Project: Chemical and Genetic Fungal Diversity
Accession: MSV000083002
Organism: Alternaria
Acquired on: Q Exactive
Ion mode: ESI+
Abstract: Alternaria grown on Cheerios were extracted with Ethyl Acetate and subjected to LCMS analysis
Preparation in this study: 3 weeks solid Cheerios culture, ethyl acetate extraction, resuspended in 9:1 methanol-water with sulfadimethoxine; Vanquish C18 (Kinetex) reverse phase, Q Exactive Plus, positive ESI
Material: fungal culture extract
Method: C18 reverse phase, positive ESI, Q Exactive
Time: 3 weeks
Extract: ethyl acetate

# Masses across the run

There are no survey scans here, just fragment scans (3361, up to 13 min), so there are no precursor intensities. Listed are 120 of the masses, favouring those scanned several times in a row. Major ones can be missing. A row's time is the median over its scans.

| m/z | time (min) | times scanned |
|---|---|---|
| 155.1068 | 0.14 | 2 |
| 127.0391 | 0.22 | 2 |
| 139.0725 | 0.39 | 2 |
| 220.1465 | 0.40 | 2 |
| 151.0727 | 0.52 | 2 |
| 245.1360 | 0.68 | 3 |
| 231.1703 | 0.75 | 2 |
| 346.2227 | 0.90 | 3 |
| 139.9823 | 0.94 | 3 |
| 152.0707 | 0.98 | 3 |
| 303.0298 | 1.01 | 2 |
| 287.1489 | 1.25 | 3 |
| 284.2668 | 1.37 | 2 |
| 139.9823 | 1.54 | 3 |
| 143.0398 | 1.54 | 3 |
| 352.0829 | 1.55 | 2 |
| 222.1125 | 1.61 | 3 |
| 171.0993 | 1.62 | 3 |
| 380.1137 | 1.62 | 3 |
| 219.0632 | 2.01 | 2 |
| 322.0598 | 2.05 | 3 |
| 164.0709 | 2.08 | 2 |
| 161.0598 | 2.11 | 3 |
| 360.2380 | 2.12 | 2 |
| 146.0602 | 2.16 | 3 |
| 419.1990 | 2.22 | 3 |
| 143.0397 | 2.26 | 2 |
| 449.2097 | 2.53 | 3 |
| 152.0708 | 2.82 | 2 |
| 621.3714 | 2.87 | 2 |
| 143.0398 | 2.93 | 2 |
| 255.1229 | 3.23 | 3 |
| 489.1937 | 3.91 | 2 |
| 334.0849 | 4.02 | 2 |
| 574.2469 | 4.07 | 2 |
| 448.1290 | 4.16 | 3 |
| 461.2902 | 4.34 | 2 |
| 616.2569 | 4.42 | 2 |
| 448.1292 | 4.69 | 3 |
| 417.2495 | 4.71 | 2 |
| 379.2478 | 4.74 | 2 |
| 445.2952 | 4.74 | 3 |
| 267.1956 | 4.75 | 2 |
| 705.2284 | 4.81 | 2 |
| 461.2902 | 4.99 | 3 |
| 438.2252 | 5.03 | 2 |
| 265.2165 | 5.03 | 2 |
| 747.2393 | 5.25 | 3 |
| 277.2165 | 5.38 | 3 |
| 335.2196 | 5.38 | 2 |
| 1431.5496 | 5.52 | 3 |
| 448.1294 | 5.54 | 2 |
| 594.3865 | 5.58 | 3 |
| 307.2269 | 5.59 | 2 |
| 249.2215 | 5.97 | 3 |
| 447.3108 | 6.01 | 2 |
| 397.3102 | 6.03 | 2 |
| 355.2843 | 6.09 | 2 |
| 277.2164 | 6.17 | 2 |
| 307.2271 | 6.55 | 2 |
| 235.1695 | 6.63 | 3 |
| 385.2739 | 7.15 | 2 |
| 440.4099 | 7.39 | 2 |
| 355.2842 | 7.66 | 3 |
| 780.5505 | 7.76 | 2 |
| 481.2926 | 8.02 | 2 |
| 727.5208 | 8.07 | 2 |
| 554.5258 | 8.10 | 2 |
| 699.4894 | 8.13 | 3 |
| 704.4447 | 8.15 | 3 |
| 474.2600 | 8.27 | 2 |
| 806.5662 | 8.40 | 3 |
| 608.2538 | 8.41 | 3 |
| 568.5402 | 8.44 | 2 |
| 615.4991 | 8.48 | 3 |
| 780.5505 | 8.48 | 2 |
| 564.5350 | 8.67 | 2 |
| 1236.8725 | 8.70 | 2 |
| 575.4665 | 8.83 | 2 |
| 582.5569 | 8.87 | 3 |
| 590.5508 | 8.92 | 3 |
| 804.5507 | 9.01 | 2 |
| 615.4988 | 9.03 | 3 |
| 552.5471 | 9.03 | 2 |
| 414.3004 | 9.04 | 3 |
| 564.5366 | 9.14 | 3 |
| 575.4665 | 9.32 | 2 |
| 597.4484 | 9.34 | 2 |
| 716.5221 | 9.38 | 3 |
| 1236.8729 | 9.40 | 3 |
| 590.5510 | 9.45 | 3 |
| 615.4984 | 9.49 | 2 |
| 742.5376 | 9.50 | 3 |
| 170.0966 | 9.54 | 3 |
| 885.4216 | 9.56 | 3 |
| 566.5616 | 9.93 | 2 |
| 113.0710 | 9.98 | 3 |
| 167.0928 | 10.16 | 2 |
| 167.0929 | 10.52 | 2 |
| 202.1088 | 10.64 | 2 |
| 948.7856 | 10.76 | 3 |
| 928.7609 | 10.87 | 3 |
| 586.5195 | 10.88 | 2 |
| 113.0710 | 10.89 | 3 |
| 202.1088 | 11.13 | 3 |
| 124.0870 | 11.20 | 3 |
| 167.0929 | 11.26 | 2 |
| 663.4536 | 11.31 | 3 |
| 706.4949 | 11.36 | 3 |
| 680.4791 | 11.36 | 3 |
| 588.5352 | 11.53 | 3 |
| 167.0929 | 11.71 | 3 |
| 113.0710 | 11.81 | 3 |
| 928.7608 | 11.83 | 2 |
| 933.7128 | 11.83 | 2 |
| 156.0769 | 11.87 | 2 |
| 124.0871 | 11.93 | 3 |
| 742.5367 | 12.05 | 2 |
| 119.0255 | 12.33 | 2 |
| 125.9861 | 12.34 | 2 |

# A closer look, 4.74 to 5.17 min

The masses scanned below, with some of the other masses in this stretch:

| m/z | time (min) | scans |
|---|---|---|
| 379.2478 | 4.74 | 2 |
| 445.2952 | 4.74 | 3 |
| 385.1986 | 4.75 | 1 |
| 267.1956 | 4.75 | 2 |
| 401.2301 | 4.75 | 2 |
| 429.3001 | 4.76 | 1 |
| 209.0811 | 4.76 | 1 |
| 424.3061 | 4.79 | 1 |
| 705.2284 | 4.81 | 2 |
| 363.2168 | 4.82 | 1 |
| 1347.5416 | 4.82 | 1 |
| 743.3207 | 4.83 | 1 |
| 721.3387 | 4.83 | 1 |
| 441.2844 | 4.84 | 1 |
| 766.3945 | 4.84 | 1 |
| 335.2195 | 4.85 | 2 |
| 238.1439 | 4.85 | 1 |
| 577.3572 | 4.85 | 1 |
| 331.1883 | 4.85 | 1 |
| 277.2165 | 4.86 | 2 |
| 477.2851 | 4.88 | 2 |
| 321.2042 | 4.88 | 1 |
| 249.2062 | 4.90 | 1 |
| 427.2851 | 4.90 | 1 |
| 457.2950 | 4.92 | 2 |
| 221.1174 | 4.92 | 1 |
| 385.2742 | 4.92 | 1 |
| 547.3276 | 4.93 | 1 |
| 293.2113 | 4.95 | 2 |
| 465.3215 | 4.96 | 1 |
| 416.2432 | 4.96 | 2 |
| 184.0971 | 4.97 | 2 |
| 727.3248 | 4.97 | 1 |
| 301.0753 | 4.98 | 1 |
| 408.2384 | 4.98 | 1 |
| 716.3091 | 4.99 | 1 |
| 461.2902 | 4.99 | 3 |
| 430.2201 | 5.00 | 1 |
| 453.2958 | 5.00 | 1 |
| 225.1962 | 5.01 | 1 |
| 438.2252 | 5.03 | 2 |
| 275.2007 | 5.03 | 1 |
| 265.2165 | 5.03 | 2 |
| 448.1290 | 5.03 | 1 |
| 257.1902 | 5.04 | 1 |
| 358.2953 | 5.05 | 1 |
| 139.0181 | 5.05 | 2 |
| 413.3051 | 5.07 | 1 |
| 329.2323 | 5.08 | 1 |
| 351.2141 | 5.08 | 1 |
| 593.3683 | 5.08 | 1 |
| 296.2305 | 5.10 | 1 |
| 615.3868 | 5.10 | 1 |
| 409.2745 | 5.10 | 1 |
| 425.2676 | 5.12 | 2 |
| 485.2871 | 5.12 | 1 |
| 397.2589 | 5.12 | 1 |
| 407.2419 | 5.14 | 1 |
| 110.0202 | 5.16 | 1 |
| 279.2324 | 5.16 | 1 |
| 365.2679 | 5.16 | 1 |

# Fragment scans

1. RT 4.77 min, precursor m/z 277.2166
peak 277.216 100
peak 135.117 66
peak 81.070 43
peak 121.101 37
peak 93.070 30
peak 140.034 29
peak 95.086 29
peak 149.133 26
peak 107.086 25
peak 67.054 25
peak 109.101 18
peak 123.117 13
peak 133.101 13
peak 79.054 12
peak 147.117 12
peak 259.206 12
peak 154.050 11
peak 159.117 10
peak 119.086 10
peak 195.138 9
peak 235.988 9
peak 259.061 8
Ion formula C18H29O2+; adduct and structure open.

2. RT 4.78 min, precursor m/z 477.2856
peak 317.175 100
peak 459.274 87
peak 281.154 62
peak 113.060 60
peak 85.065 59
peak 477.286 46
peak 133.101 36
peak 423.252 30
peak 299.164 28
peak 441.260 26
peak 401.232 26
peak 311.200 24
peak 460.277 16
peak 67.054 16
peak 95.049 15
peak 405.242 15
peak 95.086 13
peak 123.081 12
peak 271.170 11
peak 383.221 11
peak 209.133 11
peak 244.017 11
Ion formula C27H41O7+; adduct and structure open.

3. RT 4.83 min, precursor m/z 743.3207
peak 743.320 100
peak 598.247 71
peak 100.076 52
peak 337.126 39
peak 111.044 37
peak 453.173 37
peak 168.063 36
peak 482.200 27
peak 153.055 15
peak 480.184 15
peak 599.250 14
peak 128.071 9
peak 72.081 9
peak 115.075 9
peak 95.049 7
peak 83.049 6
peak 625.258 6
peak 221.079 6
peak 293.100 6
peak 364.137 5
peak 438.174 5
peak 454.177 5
By mass alone: 153.055 C8H9O3+, 128.071 C6H10NO2+, 111.044 C6H7O2+, 100.076 C5H10NO+, 72.081 C4H10N+.

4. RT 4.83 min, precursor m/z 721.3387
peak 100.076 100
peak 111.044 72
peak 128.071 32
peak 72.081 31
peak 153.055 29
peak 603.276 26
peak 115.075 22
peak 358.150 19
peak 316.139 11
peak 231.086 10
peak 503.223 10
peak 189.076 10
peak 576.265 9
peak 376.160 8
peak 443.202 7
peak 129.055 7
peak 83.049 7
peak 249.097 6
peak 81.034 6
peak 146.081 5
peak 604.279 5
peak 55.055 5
By mass alone: 153.055 C8H9O3+, 128.071 C6H10NO2+, 111.044 C6H7O2+, 100.076 C5H10NO+, 72.081 C4H10N+. Formula candidates: C32H53N2O16+, score 0.29.

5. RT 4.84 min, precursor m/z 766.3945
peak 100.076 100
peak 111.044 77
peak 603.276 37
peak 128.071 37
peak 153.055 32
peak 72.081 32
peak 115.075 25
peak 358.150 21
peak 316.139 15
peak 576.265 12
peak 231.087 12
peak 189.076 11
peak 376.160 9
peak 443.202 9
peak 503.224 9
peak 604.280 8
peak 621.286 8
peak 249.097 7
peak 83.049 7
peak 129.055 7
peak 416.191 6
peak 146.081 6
By mass alone: 153.055 C8H9O3+, 128.071 C6H10NO2+, 111.044 C6H7O2+, 100.076 C5H10NO+, 72.081 C4H10N+.

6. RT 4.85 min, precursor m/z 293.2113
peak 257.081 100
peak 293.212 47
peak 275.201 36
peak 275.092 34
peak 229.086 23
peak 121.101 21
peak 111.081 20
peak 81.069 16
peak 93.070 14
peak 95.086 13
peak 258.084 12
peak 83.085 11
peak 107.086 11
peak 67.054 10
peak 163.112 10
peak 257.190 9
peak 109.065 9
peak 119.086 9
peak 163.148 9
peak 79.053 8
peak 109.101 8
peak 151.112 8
Precursor loses H2O to 275.201. Ion formula C18H29O3+; adduct and structure open.

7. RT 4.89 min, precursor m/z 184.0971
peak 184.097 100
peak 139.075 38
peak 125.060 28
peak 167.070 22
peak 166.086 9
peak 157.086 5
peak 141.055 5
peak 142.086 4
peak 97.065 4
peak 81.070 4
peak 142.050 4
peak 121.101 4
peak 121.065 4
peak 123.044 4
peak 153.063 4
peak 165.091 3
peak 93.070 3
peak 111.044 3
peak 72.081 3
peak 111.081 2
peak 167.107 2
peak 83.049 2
Ion C9H14NO3+, likely [M+H]+ of C9H13NO3; structure open.
Chance of each structure for C9H13NO3 [M+H]+: 0.20 3-Aipta, CC(=O)C1=C(O)C(C(C)C)NC1=O; 0.80 not listed

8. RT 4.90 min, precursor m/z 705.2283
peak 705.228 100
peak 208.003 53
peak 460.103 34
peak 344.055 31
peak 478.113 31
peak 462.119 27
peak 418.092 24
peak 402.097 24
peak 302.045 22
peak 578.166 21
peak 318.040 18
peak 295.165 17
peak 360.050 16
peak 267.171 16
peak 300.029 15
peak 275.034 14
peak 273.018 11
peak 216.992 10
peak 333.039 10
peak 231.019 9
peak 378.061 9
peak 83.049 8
By mass alone: 83.049 C5H7O+.

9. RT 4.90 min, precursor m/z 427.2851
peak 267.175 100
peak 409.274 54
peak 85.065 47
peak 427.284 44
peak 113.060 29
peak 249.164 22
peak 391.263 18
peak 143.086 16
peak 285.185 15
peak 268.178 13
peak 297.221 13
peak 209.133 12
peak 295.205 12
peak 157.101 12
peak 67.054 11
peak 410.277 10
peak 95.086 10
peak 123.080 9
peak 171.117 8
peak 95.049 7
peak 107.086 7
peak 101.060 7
Ion formula C27H39O4+; adduct and structure open. Likely class: Steroids and steroid derivatives.

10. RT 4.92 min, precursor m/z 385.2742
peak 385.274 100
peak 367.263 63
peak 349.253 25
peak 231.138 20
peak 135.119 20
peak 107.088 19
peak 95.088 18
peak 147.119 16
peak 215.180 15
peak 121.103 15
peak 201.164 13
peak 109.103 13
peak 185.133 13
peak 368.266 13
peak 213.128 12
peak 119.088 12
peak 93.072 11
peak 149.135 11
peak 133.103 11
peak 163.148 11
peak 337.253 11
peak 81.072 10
Precursor loses H2O to 367.263, 2 H2O to 349.253. Ion formula C25H37O3+; adduct and structure open. A better scan would help confirm this.

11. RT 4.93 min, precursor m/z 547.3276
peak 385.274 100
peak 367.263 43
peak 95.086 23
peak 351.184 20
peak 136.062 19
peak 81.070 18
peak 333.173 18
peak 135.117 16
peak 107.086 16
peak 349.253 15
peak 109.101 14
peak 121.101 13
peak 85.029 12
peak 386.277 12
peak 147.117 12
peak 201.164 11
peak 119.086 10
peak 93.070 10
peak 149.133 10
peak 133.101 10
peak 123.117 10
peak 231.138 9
Precursor loses C6H10O5 to 385.274. Ion C31H47O8+, likely [M+H]+ of C31H46O8; structure open.

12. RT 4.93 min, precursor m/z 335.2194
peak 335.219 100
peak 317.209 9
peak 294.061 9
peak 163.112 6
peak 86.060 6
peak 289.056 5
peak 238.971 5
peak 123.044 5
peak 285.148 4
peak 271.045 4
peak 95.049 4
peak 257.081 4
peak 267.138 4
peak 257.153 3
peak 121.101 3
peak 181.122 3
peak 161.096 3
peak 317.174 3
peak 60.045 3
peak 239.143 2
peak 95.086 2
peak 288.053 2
Precursor loses H2O to 317.209. Ion C18H32NaO4+, likely [M+Na]+ of C18H32O4; structure open.

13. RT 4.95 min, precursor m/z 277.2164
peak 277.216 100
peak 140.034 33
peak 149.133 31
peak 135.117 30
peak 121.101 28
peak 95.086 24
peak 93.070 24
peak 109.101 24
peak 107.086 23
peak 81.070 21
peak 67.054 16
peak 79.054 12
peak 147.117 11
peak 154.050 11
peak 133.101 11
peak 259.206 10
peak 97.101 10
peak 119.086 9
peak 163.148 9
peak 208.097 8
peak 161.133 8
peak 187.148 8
Precursor loses H2O to 259.206. Ion formula C18H29O2+; adduct and structure open.

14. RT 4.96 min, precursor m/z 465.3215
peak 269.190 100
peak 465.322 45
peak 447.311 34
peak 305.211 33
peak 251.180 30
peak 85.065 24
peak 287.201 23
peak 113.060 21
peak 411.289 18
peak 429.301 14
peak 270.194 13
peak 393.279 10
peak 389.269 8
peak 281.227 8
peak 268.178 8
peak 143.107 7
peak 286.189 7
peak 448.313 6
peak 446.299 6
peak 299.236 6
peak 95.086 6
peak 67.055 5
Precursor loses H2O to 447.311, 2 H2O to 429.301, 3 H2O to 411.289. Ion C27H45O6+, likely [M+H]+ of C27H44O6; structure open.

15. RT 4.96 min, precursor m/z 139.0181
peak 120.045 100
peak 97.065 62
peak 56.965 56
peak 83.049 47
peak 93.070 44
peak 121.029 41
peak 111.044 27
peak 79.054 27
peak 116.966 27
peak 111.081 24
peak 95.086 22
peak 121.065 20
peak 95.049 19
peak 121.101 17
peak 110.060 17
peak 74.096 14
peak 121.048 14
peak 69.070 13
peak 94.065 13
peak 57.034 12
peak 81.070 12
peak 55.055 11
Likely calcium adduct ion: CaC4H7N2O+. A better scan would help confirm this.

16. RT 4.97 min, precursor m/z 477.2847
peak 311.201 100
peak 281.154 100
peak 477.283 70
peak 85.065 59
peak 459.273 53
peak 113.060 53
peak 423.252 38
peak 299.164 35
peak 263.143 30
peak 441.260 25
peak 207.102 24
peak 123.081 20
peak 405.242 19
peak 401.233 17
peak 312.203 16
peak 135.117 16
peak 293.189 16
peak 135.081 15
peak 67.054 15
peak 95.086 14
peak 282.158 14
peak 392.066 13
Precursor loses H2O to 459.273. Ion C27H41O7+, likely [M+H]+ of C27H40O7; structure open.

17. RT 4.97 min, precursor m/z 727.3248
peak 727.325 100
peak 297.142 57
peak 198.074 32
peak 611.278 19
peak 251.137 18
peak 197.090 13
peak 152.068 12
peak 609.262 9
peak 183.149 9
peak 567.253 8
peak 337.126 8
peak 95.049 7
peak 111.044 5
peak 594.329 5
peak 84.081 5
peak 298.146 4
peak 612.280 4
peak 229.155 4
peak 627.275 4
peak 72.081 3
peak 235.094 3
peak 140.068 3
By mass alone: 111.044 C6H7O2+, 95.049 C6H7O+, 84.081 C5H10N+, 72.081 C4H10N+.

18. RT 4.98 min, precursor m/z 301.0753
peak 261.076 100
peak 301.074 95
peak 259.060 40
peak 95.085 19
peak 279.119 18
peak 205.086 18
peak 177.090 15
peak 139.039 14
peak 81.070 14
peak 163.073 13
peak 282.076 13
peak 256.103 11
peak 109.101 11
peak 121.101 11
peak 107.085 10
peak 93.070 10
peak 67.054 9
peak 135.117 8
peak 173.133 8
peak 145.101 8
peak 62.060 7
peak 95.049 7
Ion formula probably C18H15NaOP+. Another ion of the same compound would help confirm this. Much of the strong signal is not assigned to this ion.

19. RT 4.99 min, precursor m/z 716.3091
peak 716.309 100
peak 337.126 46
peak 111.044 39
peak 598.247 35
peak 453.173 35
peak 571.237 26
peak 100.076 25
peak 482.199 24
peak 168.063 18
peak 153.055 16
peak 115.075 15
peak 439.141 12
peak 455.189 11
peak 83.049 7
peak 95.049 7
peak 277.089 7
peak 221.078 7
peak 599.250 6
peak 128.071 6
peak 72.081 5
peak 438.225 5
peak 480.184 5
By mass alone: 153.055 C8H9O3+, 115.075 C6H11O2+, 111.044 C6H7O2+, 100.076 C5H10NO+, 83.049 C5H7O+.

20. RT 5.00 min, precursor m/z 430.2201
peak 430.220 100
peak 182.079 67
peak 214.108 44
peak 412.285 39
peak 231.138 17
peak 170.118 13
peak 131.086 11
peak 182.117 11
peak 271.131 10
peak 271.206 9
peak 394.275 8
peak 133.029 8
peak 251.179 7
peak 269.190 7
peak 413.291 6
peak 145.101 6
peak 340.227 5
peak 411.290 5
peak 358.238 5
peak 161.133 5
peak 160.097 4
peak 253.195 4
Tentatively Berkedrimane B, CC(=O)NC(C(=O)OC1CCC(C)(C)C2CC=C3C(=O)OCC3(O)C12C)C(C)C or a related isomer (C22H33NO6, [M+Na]+).
Chance of each structure for C22H33NO6 [M+Na]+: 0.20 Berkedrimane B, CC(=O)NC(C(=O)OC1CCC(C)(C)C2CC=C3C(=O)OCC3(O)C12C)C(C)C; 0.04 Minioluteumide E, CC(=O)NC(C(=O)OC1CC2C(C)(C)CCC(O)C2(C)C2=C1C(=O)OC2)C(C)C; 0.03 Minioluteumide D, CC(=O)NC(C(=O)OC1CCC(C)(C)C2CC(O)C3=C(COC3=O)C12C)C(C)C; 0.73 not listed

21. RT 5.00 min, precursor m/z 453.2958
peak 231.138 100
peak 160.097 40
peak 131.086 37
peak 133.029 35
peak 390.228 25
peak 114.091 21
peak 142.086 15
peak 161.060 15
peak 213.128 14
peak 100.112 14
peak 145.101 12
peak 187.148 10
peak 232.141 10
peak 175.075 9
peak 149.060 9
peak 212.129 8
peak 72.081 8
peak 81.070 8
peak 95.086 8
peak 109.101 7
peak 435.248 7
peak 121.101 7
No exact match. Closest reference: Berkedrimane B, CC(=O)NC(C(=O)OC1CCC(C)(C)C2CC=C3C(=O)OCC3(O)C12C)C(C)C ([M+NH4]+ 425.2646), shifted by +28.0313 (+C2H4). (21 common, 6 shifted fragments) That gives C24H37NO6 ([M+NH4]+). The formula is firmer than the structure.

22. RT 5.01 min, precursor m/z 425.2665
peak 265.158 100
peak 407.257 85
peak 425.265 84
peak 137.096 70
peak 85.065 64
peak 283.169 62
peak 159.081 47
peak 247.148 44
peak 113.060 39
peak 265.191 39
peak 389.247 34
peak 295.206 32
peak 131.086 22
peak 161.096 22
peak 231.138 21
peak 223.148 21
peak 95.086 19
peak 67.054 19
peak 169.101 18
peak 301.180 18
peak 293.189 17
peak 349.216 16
Precursor loses H2O to 407.257, 2 H2O to 389.247. By mass alone: 137.096 C9H13O+, 131.086 C10H11+, 113.060 C6H9O2+, 95.086 C7H11+, 85.065 C5H9O+. Formula candidates: C25H38NaO4+, score 0.16.

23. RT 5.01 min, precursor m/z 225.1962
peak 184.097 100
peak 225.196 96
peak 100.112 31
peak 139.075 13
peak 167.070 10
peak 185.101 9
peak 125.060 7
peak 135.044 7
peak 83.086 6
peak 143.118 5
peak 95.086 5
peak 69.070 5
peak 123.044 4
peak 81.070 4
Ion formula probably C13H25N2O+.

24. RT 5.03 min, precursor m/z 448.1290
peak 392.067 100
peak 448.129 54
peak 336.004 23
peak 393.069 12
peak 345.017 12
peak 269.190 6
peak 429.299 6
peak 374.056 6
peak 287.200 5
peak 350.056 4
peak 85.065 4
Reads as metal adduct ion.

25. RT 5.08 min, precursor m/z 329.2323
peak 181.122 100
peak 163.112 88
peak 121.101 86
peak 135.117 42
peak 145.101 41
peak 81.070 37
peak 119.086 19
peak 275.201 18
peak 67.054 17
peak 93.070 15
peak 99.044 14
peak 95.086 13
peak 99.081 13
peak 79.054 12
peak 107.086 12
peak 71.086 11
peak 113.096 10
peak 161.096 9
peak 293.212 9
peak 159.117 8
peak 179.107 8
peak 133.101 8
Precursor loses 3 H2O to 275.201. Tentatively the lipid FA 18:2;O3 (C18H32O5, [M+H]+). A better scan would help confirm this.

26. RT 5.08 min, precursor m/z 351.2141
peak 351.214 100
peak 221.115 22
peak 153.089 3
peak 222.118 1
Comes out with scan 25, and together they fit one molecule, C18H32O5, as [M+H]+ there and [M+Na]+ here. So this ion is probably C18H32NaO5+.

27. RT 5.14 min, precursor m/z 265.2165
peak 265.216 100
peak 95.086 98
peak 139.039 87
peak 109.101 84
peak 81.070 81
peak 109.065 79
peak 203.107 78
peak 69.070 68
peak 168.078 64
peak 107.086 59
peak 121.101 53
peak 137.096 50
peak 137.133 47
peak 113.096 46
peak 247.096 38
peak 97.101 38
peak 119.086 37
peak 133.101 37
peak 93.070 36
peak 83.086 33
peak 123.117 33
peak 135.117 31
Ion formula C17H29O2+; adduct and structure open.
Chance of each structure for C17H28O2 [M+H]+: 0.40 3,7,11-Trimethyl-2,6,10-dodecatrienyl acetate, CC(=O)OCC=C(C)CCC=C(C)CCC=C(C)C; 0.04 methyl 3,7,11-trimethyltrideca-2,4,10-trienoate, CCC(C)=CCCC(C)CC=CC(C)=CC(=O)OC; 0.04 methyl 3,7,10,11-tetramethyldodeca-2,4,10-trienoate, COC(=O)C=C(C)C=CCC(C)CCC(C)=C(C)C; 0.52 not listed

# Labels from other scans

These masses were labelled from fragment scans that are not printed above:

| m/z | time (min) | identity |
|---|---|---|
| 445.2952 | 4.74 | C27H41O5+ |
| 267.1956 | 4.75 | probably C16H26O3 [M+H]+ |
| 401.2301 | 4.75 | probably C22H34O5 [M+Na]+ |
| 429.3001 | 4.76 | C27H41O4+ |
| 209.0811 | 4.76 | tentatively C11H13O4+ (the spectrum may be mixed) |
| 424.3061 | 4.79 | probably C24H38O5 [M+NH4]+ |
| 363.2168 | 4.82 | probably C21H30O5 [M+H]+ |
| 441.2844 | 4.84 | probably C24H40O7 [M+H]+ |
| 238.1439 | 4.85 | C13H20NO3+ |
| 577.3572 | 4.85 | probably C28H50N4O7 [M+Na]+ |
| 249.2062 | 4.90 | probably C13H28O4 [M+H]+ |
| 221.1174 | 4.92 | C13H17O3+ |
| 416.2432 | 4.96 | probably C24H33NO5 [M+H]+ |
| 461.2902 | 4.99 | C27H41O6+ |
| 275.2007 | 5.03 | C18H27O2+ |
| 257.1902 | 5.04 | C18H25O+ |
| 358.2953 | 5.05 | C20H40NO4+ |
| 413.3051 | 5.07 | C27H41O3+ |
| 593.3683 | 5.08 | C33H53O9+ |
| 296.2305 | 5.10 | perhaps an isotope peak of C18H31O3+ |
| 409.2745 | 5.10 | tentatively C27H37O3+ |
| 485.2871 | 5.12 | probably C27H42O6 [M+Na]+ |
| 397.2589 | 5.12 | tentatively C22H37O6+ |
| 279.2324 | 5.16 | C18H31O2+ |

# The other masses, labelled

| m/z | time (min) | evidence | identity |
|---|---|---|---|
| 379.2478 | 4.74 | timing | probably [M+H]+ of the molecule that gives 401.2301 (C22H34O5) |
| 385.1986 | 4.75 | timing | probably [M+Na]+ of the molecule that gives 363.2168 (C21H30O5) |
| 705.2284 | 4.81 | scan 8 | unknown |
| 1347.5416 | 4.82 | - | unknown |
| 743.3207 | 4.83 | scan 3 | unknown |
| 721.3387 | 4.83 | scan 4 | unknown |
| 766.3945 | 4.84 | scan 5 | unknown |
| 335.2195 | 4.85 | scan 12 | probably C18H32O4 [M+Na]+ |
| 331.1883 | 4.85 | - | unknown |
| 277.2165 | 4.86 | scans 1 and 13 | C18H29O2+ |
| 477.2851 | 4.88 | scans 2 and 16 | probably C27H40O7 [M+H]+ |
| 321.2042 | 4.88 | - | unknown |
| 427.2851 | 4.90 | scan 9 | C27H39O4+ |
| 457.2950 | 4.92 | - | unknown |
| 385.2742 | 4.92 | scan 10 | probably C25H37O3+ |
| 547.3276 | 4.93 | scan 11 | probably C31H46O8 [M+H]+ |
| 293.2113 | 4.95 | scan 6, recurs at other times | probably C18H29O3+ (perhaps background, or a peak's tail) |
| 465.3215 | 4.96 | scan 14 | probably C27H44O6 [M+H]+ |
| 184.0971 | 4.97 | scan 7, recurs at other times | probably C9H13NO3 [M+H]+ (perhaps background, or a peak's tail) |
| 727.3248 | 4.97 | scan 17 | unknown |
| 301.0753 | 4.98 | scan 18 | tentatively C18H15NaOP+ (the spectrum may be mixed) |
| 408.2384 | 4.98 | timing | probably [M+H]+ of the molecule that gives 430.2201 (tentatively Berkedrimane B or an isomer) |
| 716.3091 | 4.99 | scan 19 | unknown |
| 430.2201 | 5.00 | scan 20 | tentatively Berkedrimane B or an isomer, C22H33NO6 [M+Na]+ |
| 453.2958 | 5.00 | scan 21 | probably C24H37NO6 [M+NH4]+ |
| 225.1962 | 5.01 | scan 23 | tentatively C13H25N2O+ |
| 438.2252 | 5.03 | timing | probably [M+Na]+ of the molecule that gives 416.2432 (C24H33NO5) |
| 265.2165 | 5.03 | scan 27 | C17H29O2+ |
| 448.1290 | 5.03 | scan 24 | probably a metal adduct ion |
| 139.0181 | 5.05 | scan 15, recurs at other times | probably a calcium adduct ion (perhaps background, or a peak's tail) |
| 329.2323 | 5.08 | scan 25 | tentatively FA 18:2;O3, C18H32O5 [M+H]+ |
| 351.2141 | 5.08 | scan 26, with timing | probably [M+Na]+ of the molecule that gives 329.2323 (tentatively FA 18:2;O3) |
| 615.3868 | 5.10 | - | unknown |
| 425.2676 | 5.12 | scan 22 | unknown |
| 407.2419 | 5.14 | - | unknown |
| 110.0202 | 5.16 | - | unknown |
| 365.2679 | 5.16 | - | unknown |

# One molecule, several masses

- At 4.75 min, 2 masses probably come from one molecule, C22H34O5: 401.2301 [M+Na]+ and 379.2478 [M+H]+.
- At 4.82 min, 2 masses probably come from one molecule, C21H30O5: 363.2168 [M+H]+ and 385.1986 [M+Na]+.
- At 4.96 min, 2 masses probably come from one molecule, C24H33NO5: 416.2432 [M+H]+ and 438.2252 [M+Na]+.
- At 5.00 min, 2 masses probably come from one molecule, tentatively Berkedrimane B or an isomer (C22H33NO6): 430.2201 [M+Na]+ and 408.2384 [M+H]+.
- At 5.08 min, 2 masses probably come from one molecule, tentatively FA 18:2;O3 (C18H32O5): 329.2323 [M+H]+ and 351.2141 [M+Na]+.